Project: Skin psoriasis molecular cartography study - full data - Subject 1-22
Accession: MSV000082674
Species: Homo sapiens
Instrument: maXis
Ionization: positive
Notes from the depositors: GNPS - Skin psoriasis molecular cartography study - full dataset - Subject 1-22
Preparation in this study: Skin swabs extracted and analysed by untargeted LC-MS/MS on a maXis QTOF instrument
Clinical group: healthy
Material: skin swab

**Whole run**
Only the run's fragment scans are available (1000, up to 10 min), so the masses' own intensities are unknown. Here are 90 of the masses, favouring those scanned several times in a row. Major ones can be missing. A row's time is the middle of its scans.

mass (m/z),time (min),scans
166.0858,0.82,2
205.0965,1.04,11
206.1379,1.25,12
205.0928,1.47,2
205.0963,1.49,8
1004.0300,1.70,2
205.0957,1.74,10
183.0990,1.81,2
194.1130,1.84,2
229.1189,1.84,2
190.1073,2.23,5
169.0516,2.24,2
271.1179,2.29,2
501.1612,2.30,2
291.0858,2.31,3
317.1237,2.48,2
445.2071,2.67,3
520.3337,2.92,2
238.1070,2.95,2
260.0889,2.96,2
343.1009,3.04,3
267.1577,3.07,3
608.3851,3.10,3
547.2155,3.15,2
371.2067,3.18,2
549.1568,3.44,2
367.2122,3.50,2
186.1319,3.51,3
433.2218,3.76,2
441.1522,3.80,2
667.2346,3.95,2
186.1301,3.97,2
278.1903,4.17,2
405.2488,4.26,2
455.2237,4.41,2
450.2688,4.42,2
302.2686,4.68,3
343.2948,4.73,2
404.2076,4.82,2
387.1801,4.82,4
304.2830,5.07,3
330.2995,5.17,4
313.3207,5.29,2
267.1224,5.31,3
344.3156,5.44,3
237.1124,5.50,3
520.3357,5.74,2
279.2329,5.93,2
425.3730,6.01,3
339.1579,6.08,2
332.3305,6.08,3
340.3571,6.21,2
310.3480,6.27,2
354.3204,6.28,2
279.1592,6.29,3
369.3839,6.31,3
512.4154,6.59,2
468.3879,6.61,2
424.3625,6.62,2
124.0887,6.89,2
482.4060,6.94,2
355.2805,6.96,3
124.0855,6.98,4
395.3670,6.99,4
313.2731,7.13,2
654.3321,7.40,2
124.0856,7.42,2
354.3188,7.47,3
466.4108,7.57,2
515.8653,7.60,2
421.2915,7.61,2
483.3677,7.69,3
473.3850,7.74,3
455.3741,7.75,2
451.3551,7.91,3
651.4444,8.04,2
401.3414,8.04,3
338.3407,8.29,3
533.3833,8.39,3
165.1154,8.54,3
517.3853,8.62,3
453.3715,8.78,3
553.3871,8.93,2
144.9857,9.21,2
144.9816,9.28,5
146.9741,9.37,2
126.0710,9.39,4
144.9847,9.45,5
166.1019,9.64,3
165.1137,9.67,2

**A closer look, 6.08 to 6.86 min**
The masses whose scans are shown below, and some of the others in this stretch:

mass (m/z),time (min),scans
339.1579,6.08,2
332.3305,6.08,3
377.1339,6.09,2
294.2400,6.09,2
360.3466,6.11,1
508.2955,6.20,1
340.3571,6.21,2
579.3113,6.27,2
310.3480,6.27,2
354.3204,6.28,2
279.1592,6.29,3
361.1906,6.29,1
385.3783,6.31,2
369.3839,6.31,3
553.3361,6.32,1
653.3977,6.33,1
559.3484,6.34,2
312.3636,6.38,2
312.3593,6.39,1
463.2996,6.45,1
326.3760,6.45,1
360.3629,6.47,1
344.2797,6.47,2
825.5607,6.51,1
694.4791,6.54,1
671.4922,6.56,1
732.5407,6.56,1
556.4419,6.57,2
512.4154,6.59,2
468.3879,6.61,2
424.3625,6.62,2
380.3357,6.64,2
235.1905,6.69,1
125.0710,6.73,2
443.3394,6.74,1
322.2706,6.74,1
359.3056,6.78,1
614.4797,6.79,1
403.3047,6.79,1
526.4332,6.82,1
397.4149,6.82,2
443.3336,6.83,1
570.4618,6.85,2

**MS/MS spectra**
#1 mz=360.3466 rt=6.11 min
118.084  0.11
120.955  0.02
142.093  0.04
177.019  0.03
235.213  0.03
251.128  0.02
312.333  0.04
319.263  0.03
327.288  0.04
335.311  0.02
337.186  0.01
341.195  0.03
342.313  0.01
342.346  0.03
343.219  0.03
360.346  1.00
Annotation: Ion formula probably C21H46NO3+. A better scan would help confirm this.

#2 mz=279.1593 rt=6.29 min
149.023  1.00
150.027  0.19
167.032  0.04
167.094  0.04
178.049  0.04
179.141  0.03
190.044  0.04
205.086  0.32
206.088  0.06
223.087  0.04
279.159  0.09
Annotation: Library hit: Dibutyl phthalate; C16H22O4; [M+H]+; CCCCOC(=O)c1ccccc1C(=O)OCCCC. Alternative with the same formula: Diisobutyl phthalate (CC(C)COC(=O)c1ccccc1C(=O)OCC(C)C). (Benzenoids / Benzene and substituted derivatives).
Peak formulas, by exact mass:
- 149.023: C8H5O3+
- 167.032: C8H7O4+
- 205.086: C12H13O3+ (C4H10O lost)
- 279.159: precursor

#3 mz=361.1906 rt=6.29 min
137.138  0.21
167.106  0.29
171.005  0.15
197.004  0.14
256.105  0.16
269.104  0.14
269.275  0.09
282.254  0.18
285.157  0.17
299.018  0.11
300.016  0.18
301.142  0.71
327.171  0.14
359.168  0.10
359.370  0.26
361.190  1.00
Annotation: Ion formula probably C21H26N2NaO2+. This ion alone may not settle the call.

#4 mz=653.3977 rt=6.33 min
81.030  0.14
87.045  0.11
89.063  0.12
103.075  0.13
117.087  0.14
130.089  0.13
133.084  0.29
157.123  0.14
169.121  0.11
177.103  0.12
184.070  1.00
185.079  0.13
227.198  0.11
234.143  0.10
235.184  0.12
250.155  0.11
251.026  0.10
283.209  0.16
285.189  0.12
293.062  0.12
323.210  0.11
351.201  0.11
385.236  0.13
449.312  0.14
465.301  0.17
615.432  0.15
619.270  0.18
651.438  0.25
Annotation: By mass alone: 157.123 C9H17O2+, 87.045 C4H7O2+.

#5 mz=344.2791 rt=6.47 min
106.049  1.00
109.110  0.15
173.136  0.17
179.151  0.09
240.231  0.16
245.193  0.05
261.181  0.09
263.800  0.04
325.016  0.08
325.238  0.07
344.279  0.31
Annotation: Ion formula probably C19H38NO4+.
Peak formulas, by exact mass:
- 106.049: C3H8NO3+
- 240.231: C15H30NO+
- 344.279: precursor

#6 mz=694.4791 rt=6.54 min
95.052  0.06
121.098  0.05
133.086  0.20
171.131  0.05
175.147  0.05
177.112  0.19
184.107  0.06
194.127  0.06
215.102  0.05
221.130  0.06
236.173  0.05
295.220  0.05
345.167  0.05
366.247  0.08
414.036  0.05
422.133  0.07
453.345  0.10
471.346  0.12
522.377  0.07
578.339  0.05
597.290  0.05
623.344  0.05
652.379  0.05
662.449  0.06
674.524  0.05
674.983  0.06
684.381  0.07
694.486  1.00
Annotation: Precursor loses CH4O to 662.449.

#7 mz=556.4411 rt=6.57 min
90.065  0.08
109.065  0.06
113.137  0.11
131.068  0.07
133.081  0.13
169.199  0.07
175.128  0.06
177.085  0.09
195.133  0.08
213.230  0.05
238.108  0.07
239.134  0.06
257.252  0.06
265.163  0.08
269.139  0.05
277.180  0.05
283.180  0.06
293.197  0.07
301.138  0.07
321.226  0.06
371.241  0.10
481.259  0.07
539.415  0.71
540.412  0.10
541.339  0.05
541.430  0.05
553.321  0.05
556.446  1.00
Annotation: Likely formula C28H58O9 ([M+NH4]+, ion C28H62NO9+). Likely class: Organooxygen compounds. A better scan would help confirm this.
Peak formulas, by exact mass:
- 109.065: C7H9O+
- 265.163: C12H25O6+
- 269.139: C14H21O5+
- 277.180: C17H25O3+
- 293.197: C14H29O6+
- 539.415: C28H59O9+ (NH3 lost)
- 540.412: C27H58NO9+ (CH4 lost)
- 556.446: precursor
Structure candidates for C28H58O9 [M+NH4]+, most likely first:
- Octaethylene glycol monododecyl ether, CCCCCCCCCCCCOCCOCCOCCOCCOCCOCCOCCOCCO: 0.41
- none of these: 0.59

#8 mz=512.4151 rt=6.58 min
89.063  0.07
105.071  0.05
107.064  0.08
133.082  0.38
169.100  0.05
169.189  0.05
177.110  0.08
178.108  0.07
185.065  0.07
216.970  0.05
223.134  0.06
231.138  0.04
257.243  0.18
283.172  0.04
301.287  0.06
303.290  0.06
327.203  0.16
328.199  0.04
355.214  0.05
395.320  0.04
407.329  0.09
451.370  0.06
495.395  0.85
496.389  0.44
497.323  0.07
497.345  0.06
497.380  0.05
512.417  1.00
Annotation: Ion formula probably C26H58NO8+. A better scan would help confirm this.

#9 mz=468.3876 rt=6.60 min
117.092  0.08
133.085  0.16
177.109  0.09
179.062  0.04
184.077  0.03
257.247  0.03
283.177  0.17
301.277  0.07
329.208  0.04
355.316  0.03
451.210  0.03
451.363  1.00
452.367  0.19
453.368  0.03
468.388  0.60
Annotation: Likely formula C24H50O7 ([M+NH4]+, ion C24H54NO7+). A better scan would help confirm this.
Peak formulas, by exact mass:
- 117.092: C6H13O2+
- 451.363: C24H51O7+ (NH3 lost)
- 468.388: precursor
Structure candidates for C24H50O7 [M+NH4]+, most likely first:
- Hexaethylene glycol monododecyl ether, CCCCCCCCCCCCOCCOCCOCCOCCOCCOCCO: 0.24
- none of these: 0.76

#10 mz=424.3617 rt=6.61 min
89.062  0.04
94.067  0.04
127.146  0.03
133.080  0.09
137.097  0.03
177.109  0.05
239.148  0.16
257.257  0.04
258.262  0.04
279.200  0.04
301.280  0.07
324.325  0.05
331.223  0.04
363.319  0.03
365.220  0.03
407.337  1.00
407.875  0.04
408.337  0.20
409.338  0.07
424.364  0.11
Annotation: [M+NH4]+ of C22H46O6; a weak lead is Laureth-5, CCCCCCCCCCCCOCCOCCOCCOCCOCCO or something close to it.
Peak formulas, by exact mass:
- 239.148: C10H23O6+
- 324.325: C21H42NO+
- 407.337: C22H47O6+ (NH3 lost)
- 424.364: precursor

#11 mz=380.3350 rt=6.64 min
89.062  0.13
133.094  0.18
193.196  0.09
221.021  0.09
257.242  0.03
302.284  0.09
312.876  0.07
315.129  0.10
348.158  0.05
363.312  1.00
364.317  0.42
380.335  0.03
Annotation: Likely 3,6,9,12-Tetraoxatetracosan-1-ol, CCCCCCCCCCCCOCCOCCOCCOCCO or a close isomer (C20H42O5, [M+NH4]+). A better scan would help confirm this.
Peak formulas, by exact mass:
- 363.312: C20H43O5+ (NH3 lost)
- 380.335: precursor

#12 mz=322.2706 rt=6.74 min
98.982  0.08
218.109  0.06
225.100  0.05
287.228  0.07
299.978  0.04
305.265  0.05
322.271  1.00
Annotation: The ion is C18H37NNaO2+. This ion alone may not settle the call.

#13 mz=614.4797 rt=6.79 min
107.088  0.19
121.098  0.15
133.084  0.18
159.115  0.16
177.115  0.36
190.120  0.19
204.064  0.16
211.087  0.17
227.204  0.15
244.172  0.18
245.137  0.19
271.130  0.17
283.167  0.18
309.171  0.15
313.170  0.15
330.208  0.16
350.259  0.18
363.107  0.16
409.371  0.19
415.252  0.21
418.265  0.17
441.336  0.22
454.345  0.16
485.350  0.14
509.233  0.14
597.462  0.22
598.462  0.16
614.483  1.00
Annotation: Ion formula probably C31H68NO10+. A better scan would help confirm this.

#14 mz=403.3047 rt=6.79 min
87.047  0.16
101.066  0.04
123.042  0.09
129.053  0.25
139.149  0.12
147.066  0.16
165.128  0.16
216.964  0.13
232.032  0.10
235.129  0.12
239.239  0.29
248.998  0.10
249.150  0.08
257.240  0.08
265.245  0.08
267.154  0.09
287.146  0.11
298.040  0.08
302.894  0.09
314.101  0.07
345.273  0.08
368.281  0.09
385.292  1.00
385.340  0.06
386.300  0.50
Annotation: Ion formula probably C22H43O6+.
Peak formulas, by exact mass:
- 129.053: C6H9O3+
- 139.149: C10H19+
- 147.066: C6H11O4+
- 165.128: C11H17O+
- 385.292: C22H41O5+ (H2O lost)
Structure candidates for C22H42O6 [M+H]+, most likely first:
- Span 40, CCCCCCCCCCCCCCCC(=O)OCC(O)C1OCC(O)C1O: 0.10
- [1-(2,3-dihydroxypropoxy)-1-oxopropan-2-yl] hexadecanoate, CCCCCCCCCCCCCCCC(=O)OC(C)C(=O)OCC(O)CO: 0.05
- [(2R,3S,5S)-2,5,6-trihydroxy-4-oxohexan-3-yl] hexadecanoate, CCCCCCCCCCCCCCCC(=O)OC(C(=O)C(O)CO)C(C)O: 0.03
- none of these: 0.82

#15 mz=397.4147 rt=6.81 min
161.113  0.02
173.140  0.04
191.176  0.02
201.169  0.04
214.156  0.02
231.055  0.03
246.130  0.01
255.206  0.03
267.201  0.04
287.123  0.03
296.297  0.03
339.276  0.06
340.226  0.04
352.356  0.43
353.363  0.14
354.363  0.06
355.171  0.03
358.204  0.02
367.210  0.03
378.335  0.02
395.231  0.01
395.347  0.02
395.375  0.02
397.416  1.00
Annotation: Ion formula probably C25H53N2O+.
Peak formulas, by exact mass:
- 352.356: C23H46NO+ (C2H7N lost)
- 397.416: precursor
Structure candidates for C25H52N2O [M+H]+, most likely first:
- N-[3-(dimethylamino)propyl]icosanamide, CCCCCCCCCCCCCCCCCCCC(=O)NCCCN(C)C: 0.07
- N-[2-(dimethylamino)ethyl]-N-methylicosanamide, CCCCCCCCCCCCCCCCCCCC(=O)N(C)CCN(C)C: 0.04
- none of these: 0.89

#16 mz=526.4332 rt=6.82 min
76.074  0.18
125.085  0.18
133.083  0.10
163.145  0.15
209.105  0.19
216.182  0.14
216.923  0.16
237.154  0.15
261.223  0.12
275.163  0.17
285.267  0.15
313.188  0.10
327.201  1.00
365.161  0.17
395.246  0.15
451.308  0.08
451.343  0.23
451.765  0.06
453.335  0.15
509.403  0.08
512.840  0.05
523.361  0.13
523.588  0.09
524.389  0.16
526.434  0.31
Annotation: Ion formula probably C27H60NO8+. A better scan would help confirm this.

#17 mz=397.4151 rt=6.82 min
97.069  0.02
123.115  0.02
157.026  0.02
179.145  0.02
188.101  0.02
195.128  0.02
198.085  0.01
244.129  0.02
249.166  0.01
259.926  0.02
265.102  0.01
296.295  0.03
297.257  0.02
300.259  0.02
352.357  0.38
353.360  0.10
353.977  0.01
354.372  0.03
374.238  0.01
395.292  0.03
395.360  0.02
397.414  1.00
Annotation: Ion formula probably C25H53N2O+. Likely class: Fatty Acyls.
Peak formulas, by exact mass:
- 296.295: C19H38NO+
- 352.357: C23H46NO+ (C2H7N lost)
- 354.372: C23H48NO+ (C2H5N lost)
- 397.414: precursor
Structure candidates for C25H52N2O [M+H]+, most likely first:
- N-[3-(dimethylamino)propyl]icosanamide, CCCCCCCCCCCCCCCCCCCC(=O)NCCCN(C)C: 0.15
- N-[2-(dimethylamino)ethyl]-N-methylicosanamide, CCCCCCCCCCCCCCCCCCCC(=O)N(C)CCN(C)C: 0.10
- N-[3-(dimethylamino)propyl]-9,10-dimethyloctadecanamide, CCCCCCCCC(C)C(C)CCCCCCCC(=O)NCCCN(C)C: 0.03
- none of these: 0.72

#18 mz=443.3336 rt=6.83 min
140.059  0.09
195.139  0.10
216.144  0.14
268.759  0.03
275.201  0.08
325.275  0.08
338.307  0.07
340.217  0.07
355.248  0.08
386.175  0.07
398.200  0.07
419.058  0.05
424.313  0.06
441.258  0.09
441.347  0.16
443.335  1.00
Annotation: Ion formula probably C25H47O6+. A better scan would help confirm this.

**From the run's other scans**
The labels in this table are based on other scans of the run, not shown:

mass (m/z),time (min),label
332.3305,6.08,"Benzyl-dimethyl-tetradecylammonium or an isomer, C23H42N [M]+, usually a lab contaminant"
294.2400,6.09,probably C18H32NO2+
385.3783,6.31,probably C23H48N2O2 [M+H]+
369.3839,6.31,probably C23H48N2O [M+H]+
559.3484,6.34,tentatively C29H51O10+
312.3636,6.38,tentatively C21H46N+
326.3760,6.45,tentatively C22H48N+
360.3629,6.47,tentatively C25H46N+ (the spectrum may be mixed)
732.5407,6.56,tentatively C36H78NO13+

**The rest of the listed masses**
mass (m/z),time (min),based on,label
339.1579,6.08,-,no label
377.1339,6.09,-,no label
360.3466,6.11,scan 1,tentatively C21H46NO3+
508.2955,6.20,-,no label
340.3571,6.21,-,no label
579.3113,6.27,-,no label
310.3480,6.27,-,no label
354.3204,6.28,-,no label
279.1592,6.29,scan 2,"putatively Dibutyl phthalate or an isomer, C16H22O4 [M+H]+, usually a lab contaminant"
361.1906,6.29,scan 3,tentatively C21H26N2NaO2+
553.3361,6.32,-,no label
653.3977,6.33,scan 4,no label
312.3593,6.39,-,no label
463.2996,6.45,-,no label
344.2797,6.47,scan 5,tentatively C19H38NO4+
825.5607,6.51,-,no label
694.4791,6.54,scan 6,no label
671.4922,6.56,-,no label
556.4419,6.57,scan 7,"probably C28H58O9 [M+NH4]+, in a PEG-type series, so probably a contaminant"
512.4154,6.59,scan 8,"tentatively C26H58NO8+, in a PEG-type series, so probably a contaminant"
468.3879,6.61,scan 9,"probably C24H50O7 [M+NH4]+, in a PEG-type series, so probably a contaminant"
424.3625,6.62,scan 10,"tentatively Laureth-5 or an isomer, C22H46O6 [M+NH4]+, usually a lab contaminant"
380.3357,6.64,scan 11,"likely 3,6,9,12-Tetraoxatetracosan-1-ol or an isomer, C20H42O5 [M+NH4]+, usually a lab contaminant"
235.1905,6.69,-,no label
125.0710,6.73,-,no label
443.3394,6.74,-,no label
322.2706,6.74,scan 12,probably C18H37NNaO2+
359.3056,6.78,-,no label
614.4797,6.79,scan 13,tentatively C31H68NO10+
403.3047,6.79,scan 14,tentatively C22H43O6+
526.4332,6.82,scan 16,"tentatively C27H60NO8+, in a PEG-type series, so probably a contaminant"
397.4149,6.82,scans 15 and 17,tentatively C25H53N2O+
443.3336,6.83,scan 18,tentatively C25H47O6+
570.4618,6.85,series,"likely an ethoxylated polymer, in a series with steps of C2H4O"